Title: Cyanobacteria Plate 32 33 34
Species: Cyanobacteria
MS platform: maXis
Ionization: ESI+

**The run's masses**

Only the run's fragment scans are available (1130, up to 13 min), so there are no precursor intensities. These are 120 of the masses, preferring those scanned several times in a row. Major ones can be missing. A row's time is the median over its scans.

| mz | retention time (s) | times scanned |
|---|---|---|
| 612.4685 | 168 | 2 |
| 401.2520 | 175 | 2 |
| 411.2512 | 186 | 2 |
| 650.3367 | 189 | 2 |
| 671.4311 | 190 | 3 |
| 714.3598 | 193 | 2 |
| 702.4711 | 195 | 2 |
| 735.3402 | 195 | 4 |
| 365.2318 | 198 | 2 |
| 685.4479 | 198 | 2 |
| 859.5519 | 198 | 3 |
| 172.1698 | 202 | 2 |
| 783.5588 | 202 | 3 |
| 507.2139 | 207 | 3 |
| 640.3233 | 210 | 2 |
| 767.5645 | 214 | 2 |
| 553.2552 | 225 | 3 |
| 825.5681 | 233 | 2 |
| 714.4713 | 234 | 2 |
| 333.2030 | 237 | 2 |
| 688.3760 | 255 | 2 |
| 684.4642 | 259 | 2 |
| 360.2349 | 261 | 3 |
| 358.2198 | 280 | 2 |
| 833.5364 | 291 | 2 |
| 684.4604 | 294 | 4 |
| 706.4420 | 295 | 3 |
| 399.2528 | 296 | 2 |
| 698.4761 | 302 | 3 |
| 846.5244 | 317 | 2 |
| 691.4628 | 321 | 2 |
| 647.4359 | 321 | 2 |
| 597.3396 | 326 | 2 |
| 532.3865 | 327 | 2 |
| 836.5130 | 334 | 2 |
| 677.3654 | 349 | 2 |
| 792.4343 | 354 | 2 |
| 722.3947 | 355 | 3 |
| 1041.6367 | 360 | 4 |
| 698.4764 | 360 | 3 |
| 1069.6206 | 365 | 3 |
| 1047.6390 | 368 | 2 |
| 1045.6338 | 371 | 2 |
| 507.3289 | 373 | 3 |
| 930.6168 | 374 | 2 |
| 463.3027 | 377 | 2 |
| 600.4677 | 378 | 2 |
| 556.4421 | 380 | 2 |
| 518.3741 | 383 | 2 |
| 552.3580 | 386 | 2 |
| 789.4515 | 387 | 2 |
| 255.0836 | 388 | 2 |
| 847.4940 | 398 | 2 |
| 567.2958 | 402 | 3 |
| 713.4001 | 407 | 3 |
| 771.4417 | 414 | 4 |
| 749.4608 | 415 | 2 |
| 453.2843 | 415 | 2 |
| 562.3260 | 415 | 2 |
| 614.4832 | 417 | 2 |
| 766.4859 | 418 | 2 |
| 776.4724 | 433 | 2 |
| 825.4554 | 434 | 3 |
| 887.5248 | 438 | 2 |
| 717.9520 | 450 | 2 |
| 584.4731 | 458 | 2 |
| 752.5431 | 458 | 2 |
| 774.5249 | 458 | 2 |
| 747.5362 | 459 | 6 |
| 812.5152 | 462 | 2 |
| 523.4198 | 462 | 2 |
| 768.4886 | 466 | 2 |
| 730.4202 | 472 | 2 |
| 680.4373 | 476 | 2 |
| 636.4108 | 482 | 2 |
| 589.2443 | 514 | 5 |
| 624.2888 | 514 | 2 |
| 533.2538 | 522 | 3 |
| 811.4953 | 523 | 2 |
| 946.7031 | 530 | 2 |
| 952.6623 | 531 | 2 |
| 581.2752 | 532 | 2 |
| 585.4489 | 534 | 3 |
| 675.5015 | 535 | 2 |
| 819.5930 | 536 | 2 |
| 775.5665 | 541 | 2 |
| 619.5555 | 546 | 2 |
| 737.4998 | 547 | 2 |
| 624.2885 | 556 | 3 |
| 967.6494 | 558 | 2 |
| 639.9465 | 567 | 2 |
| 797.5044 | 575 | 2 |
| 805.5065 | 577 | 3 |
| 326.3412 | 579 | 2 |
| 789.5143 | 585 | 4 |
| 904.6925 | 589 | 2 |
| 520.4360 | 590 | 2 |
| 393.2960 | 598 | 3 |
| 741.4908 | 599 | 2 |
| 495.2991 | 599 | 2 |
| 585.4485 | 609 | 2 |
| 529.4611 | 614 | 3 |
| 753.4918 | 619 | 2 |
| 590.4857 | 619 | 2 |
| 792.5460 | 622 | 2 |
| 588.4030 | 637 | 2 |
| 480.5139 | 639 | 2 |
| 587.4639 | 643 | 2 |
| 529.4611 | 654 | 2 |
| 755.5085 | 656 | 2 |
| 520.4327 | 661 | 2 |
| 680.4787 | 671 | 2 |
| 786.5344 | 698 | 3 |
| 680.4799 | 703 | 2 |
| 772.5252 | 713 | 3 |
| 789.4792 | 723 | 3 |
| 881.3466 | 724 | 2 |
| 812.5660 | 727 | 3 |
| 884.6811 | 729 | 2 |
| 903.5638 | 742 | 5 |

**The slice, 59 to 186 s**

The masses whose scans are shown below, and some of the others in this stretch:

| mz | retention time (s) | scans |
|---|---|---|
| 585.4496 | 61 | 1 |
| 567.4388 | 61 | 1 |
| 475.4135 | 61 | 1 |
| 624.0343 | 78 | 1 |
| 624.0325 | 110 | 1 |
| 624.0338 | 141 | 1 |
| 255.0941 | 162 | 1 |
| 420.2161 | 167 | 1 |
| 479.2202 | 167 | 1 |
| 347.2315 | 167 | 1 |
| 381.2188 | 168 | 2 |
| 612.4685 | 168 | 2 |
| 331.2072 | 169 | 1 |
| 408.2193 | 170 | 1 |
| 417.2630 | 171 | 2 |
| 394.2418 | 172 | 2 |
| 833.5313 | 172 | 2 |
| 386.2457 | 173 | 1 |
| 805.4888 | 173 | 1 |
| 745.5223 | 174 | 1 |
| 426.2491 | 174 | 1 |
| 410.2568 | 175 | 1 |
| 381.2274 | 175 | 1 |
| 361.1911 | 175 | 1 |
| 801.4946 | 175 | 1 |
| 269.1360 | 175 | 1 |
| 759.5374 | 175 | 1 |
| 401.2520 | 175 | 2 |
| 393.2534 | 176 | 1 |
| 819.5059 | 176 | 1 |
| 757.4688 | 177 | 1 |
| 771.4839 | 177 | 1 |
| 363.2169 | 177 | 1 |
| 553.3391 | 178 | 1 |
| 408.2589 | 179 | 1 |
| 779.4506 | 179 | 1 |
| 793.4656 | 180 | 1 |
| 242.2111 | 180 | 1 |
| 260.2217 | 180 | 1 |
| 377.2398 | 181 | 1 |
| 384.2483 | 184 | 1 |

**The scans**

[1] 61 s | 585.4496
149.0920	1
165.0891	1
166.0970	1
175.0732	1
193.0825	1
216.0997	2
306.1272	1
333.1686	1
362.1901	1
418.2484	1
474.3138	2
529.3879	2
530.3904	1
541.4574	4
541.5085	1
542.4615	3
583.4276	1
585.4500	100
Losses from the precursor: CO2 to 541.4574, C4H8 to 529.3879.

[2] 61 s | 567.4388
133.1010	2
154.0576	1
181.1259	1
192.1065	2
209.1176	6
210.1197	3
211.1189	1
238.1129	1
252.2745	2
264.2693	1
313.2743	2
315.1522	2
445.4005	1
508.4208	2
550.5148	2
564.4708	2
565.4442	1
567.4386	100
By mass alone: 133.1010 C10H13+.

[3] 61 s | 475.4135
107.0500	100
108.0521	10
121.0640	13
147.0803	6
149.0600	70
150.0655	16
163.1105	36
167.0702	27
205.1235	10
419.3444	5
[M+H]+ of C31H54O3; probably octadecyl 3-(3-tert-butyl-4-hydroxyphenyl)propanoate, CCCCCCCCCCCCCCCCCCOC(=O)CCc1ccc(O)c(C(C)(C)C)c1 or a near isomer.
Fragment ions:
  107.0500 C7H7O+
  121.0640 C8H9O+
  147.0803 C10H11O+
  149.0600 C9H9O2+
  167.0702 C9H11O3+
  205.1235 C13H17O2+

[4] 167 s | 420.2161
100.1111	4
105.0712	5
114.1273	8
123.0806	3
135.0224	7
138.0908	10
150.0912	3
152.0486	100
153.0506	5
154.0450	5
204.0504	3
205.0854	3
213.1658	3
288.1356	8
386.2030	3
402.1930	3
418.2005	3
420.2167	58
By mass alone: 114.1273 C7H16N+. Tentative formulas, best first: C18H34N3O6S+, score 0.09.

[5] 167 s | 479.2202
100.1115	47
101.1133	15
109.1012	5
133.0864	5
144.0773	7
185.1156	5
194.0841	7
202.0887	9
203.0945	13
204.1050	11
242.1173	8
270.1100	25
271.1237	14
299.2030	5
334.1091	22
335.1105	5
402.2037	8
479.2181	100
By mass alone: 133.0864 C6H13O3+, 109.1012 C8H13+, 100.1115 C6H14N+.

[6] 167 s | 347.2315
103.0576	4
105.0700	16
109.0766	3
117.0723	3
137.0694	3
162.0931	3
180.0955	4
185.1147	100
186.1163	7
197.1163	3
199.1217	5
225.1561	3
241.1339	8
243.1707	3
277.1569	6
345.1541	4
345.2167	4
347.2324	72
Best ion formula, uncertain: C20H31N2O3+. A better scan would help confirm this. Some main peaks are unassigned, so the spectrum may be mixed.

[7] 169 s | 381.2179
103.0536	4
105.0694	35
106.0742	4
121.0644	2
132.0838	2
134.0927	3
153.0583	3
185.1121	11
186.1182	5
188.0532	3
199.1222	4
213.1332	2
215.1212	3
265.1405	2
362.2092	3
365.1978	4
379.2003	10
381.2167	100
Likely formula C23H28N2O3 ([M+H]+, ion C23H29N2O3+).
Fragment ions:
  103.0536 C8H7+
  105.0694 C8H9+
  121.0644 C8H9O+
  199.1222 C13H15N2+ (loss of C10H14O3)
  365.1978 C23H27NO3+•
  381.2167 C23H29N2O3+ precursor

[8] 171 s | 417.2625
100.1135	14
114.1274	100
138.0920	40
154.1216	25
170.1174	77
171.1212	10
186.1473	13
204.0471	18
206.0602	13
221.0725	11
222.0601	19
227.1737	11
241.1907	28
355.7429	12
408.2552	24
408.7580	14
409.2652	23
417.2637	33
By mass alone: 138.0920 C8H12NO+, 114.1274 C7H16N+.

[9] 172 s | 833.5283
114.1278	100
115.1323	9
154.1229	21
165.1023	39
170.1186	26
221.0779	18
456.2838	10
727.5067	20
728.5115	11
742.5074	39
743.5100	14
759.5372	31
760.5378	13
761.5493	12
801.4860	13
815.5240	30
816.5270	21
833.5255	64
By mass alone: 170.1186 C9H16NO2+, 154.1229 C9H16NO+, 114.1278 C7H16N+.

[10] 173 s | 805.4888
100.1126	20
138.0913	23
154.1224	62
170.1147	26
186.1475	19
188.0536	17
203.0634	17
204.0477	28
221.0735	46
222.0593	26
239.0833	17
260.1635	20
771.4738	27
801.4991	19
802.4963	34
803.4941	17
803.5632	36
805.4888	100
By mass alone: 100.1126 C6H14N+.

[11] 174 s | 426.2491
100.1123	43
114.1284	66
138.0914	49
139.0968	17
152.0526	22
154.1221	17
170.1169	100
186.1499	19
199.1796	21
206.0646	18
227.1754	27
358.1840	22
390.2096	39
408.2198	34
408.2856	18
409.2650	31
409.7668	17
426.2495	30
Losses from the precursor: C5H8 to 358.1840. By mass alone: 114.1284 C7H16N+, 100.1123 C6H14N+.

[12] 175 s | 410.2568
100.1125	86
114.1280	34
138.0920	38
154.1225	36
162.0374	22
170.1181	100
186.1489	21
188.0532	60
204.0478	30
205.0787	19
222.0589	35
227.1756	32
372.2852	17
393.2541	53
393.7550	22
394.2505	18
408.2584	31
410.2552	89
By mass alone: 170.1181 C9H16NO2+, 138.0920 C8H12NO+, 114.1280 C7H16N+, 100.1125 C6H14N+. Tentative formulas, best first: C19H40NO6S+, score 0.18.

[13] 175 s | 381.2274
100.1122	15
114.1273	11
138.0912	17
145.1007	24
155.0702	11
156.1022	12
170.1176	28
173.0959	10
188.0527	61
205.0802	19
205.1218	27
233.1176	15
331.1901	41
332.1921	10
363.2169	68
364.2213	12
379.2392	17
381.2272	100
Best ion formula, uncertain: C21H33O6+. Another ion of the same compound would help confirm this.
Fragment ions:
  145.1007 C11H13+
  155.0702 C8H11O3+
  173.0959 C12H13O+
  205.1218 C13H17O2+ (loss of C8H16O4)
  233.1176 C14H17O3+ (loss of C7H16O3)
  331.1901 C20H27O4+
  363.2169 C21H31O5+ (loss of H2O)
  381.2272 C21H33O6+ precursor

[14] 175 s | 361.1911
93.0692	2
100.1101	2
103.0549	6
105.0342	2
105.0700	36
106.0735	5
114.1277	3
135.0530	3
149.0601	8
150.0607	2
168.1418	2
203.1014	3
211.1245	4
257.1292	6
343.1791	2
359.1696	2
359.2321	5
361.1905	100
Likely formula C23H24N2O2 ([M+H]+, ion C23H25N2O2+).
Fragment ions:
  93.0692 C7H9+
  103.0549 C8H7+
  105.0342 C7H5O+
  105.0700 C8H9+
  114.1277 C7H16N+
  149.0601 C9H9O2+
  257.1292 C15H17N2O2+ (loss of C8H8)
  343.1791 C23H23N2O+ (loss of H2O)
  361.1905 C23H25N2O2+ precursor

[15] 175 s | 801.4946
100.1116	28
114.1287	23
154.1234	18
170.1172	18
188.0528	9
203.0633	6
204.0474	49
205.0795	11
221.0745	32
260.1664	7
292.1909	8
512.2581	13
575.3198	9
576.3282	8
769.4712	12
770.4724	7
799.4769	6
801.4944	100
By mass alone: 154.1234 C9H16NO+, 114.1287 C7H16N+, 100.1116 C6H14N+.

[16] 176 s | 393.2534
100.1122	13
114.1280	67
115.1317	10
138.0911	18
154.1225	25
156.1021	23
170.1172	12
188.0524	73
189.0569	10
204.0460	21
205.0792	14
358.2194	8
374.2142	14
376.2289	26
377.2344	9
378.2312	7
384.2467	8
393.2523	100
By mass alone: 114.1280 C7H16N+, 100.1122 C6H14N+.

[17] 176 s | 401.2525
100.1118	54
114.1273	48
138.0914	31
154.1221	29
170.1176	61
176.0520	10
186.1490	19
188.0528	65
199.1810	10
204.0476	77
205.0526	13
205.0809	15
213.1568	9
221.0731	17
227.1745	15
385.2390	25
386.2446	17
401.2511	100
By mass alone: 114.1273 C7H16N+, 100.1118 C6H14N+.

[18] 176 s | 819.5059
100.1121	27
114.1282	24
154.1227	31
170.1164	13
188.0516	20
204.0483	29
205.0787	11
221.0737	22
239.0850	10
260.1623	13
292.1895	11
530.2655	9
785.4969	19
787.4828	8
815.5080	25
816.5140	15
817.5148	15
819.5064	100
By mass alone: 114.1282 C7H16N+, 100.1121 C6H14N+.

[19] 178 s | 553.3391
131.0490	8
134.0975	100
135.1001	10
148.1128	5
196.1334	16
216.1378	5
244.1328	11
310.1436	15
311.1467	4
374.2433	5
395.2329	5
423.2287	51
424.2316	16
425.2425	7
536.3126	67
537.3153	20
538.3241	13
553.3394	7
Likely formula C31H41N3O5 ([M+NH4]+, ion C31H45N4O5+). Class: Peptidomimetics.
Fragment ions:
  131.0490 C9H7O+
  148.1128 C10H14N+
  196.1334 C11H18NO2+
  216.1378 C14H18NO+
  244.1328 C15H18NO2+
  310.1436 C19H20NO3+
  374.2433 C21H32N3O3+ (loss of C10H13NO2)
  395.2329 C24H31N2O3+ (loss of C7H14N2O2)
  425.2425 C25H33N2O4+ (loss of C6H12N2O)
  536.3126 C31H42N3O5+ (loss of NH3)
  553.3394 C31H45N4O5+ precursor

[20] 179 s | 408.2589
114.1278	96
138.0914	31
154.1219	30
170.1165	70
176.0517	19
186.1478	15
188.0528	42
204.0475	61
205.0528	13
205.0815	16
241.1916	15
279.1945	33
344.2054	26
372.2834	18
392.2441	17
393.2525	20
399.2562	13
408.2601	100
Losses from the precursor: HCl to 372.2834. By mass alone: 114.1278 C7H16N+. Tentative formulas, best first: C23H38NO3S+, score 0.13.

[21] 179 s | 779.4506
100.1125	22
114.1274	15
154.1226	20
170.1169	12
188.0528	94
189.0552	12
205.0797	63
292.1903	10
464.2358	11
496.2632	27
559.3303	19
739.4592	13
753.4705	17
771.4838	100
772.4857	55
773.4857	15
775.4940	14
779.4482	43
Likely formula C40H64N6O6S ([M+Na]+, ion C40H64N6NaO6S+). Another ion of the same compound would help confirm this.
Fragment ions:
  100.1125 C6H14N+
  114.1274 C7H16N+
  154.1226 C9H16NO+
  170.1169 C9H16NO2+
  292.1903 C17H26NO3+
  779.4482 C40H64N6NaO6S+ precursor

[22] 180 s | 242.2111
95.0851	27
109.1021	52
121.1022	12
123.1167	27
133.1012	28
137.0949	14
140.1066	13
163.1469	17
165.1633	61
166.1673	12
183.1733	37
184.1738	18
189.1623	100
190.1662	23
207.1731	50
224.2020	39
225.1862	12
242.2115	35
Likely formula C14H27NO2 ([M+H]+, ion C14H28NO2+).
Fragment ions:
  95.0851 C7H11+ (loss of C7H17NO2)
  109.1021 C8H13+ (loss of C6H15NO2)
  123.1167 C9H15+ (loss of C5H13NO2)
  133.1012 C10H13+
  140.1066 C8H14NO+ (loss of C6H14O)
  163.1469 C12H19+
  165.1633 C12H21+ (loss of C2H7NO2)
  183.1733 C12H23O+ (loss of C2H5NO)
  207.1731 C14H23O+ (loss of H2O + NH3)
  224.2020 C14H26NO+ (loss of H2O)
  225.1862 C14H25O2+ (loss of NH3)
  242.2115 C14H28NO2+ precursor

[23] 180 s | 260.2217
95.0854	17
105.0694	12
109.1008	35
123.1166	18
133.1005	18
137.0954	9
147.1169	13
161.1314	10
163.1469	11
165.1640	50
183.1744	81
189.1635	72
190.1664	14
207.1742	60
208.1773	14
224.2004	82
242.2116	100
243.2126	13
Likely formula C14H29NO3 ([M+H]+, ion C14H30NO3+). Class: Fatty Acyls.
Fragment ions:
  95.0854 C7H11+
  105.0694 C8H9+
  109.1008 C8H13+
  123.1166 C9H15+
  133.1005 C10H13+
  137.0954 C9H13O+
  147.1169 C11H15+
  161.1314 C12H17+
  163.1469 C12H19+
  165.1640 C12H21+
  183.1744 C12H23O+ (loss of C2H7NO2)
  189.1635 C14H21+
  207.1742 C14H23O+ (loss of 2 H2O + NH3)
  224.2004 C14H26NO+ (loss of 2 H2O)
  242.2116 C14H28NO2+ (loss of H2O)

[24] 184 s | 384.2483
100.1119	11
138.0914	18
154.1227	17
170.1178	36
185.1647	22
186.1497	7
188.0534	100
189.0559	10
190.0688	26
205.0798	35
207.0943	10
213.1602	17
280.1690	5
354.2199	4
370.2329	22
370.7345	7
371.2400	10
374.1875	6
Best ion formula, uncertain: C22H35NNaO3+. Another ion of the same compound would help confirm this. Some main peaks are unassigned, so the spectrum may be mixed.

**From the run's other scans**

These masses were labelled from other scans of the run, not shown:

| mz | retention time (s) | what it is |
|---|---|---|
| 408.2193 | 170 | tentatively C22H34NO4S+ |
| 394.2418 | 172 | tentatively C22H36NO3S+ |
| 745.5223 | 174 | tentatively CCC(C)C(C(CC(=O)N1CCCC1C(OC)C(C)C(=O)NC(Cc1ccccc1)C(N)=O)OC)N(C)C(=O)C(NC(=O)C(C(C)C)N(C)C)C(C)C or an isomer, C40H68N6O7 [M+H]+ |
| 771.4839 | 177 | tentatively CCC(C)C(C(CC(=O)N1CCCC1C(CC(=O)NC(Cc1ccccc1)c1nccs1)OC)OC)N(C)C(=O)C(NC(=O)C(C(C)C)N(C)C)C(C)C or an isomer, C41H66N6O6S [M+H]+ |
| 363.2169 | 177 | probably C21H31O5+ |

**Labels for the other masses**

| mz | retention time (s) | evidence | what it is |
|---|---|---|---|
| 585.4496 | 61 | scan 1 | no label |
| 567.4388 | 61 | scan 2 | no label |
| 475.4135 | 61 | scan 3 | likely octadecyl 3-(3-tert-butyl-4-hydroxyphenyl)propanoate or an isomer, C31H54O3 [M+H]+, usually a lab contaminant |
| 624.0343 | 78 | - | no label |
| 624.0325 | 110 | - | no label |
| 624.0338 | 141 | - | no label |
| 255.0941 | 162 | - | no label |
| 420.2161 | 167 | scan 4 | no label |
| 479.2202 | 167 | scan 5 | no label |
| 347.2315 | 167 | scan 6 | tentatively C20H31N2O3+ (the spectrum may be mixed) |
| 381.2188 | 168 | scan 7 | probably C23H28N2O3 [M+H]+ |
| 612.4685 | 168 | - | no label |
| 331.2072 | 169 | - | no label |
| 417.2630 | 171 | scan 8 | no label |
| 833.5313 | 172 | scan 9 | no label |
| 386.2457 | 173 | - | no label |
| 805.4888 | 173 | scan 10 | no label |
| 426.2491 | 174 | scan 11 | no label |
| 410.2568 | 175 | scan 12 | no label |
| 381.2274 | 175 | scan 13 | tentatively C21H33O6+ |
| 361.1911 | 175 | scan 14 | probably C23H24N2O2 [M+H]+ |
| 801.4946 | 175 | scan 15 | no label |
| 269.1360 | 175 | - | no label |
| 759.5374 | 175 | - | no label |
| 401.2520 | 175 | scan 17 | no label |
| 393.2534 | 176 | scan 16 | no label |
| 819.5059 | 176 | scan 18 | no label |
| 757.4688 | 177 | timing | probably [M+H]+ of the molecule that gives 779.4506 (C40H64N6O6S) |
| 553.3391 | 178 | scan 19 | probably C31H41N3O5 [M+NH4]+ |
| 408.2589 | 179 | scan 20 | no label |
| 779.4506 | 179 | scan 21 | probably C40H64N6O6S [M+Na]+ |
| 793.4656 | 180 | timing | probably [M+Na]+ of the molecule that gives 771.4839 (C41H66N6O6S) |
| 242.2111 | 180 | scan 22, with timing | probably [M+H-H2O]+ of the molecule that gives 260.2217 (C14H29NO3) |
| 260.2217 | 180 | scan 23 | probably C14H29NO3 [M+H]+ |
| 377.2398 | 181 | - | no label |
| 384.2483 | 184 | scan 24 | tentatively C22H35NNaO3+ (the spectrum may be mixed) |

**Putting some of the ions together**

- At 177 s, 2 masses probably come from one molecule, tentatively CCC(C)C(C(CC(=O)N1CCCC1C(CC(=O)NC(Cc1ccccc1)c1nccs1)OC)OC)N(C)C(=O)C(NC(=O)C(C(C)C)N(C)C)C(C)C or an isomer (C41H66N6O6S): 771.4839 [M+H]+ and 793.4656 [M+Na]+.
- At 179 s, 2 masses probably come from one molecule, C40H64N6O6S: 779.4506 [M+Na]+ and 757.4688 [M+H]+.
- At 180 s, 2 masses probably come from one molecule, C14H29NO3: 260.2217 [M+H]+ and 242.2111 [M+H-H2O]+.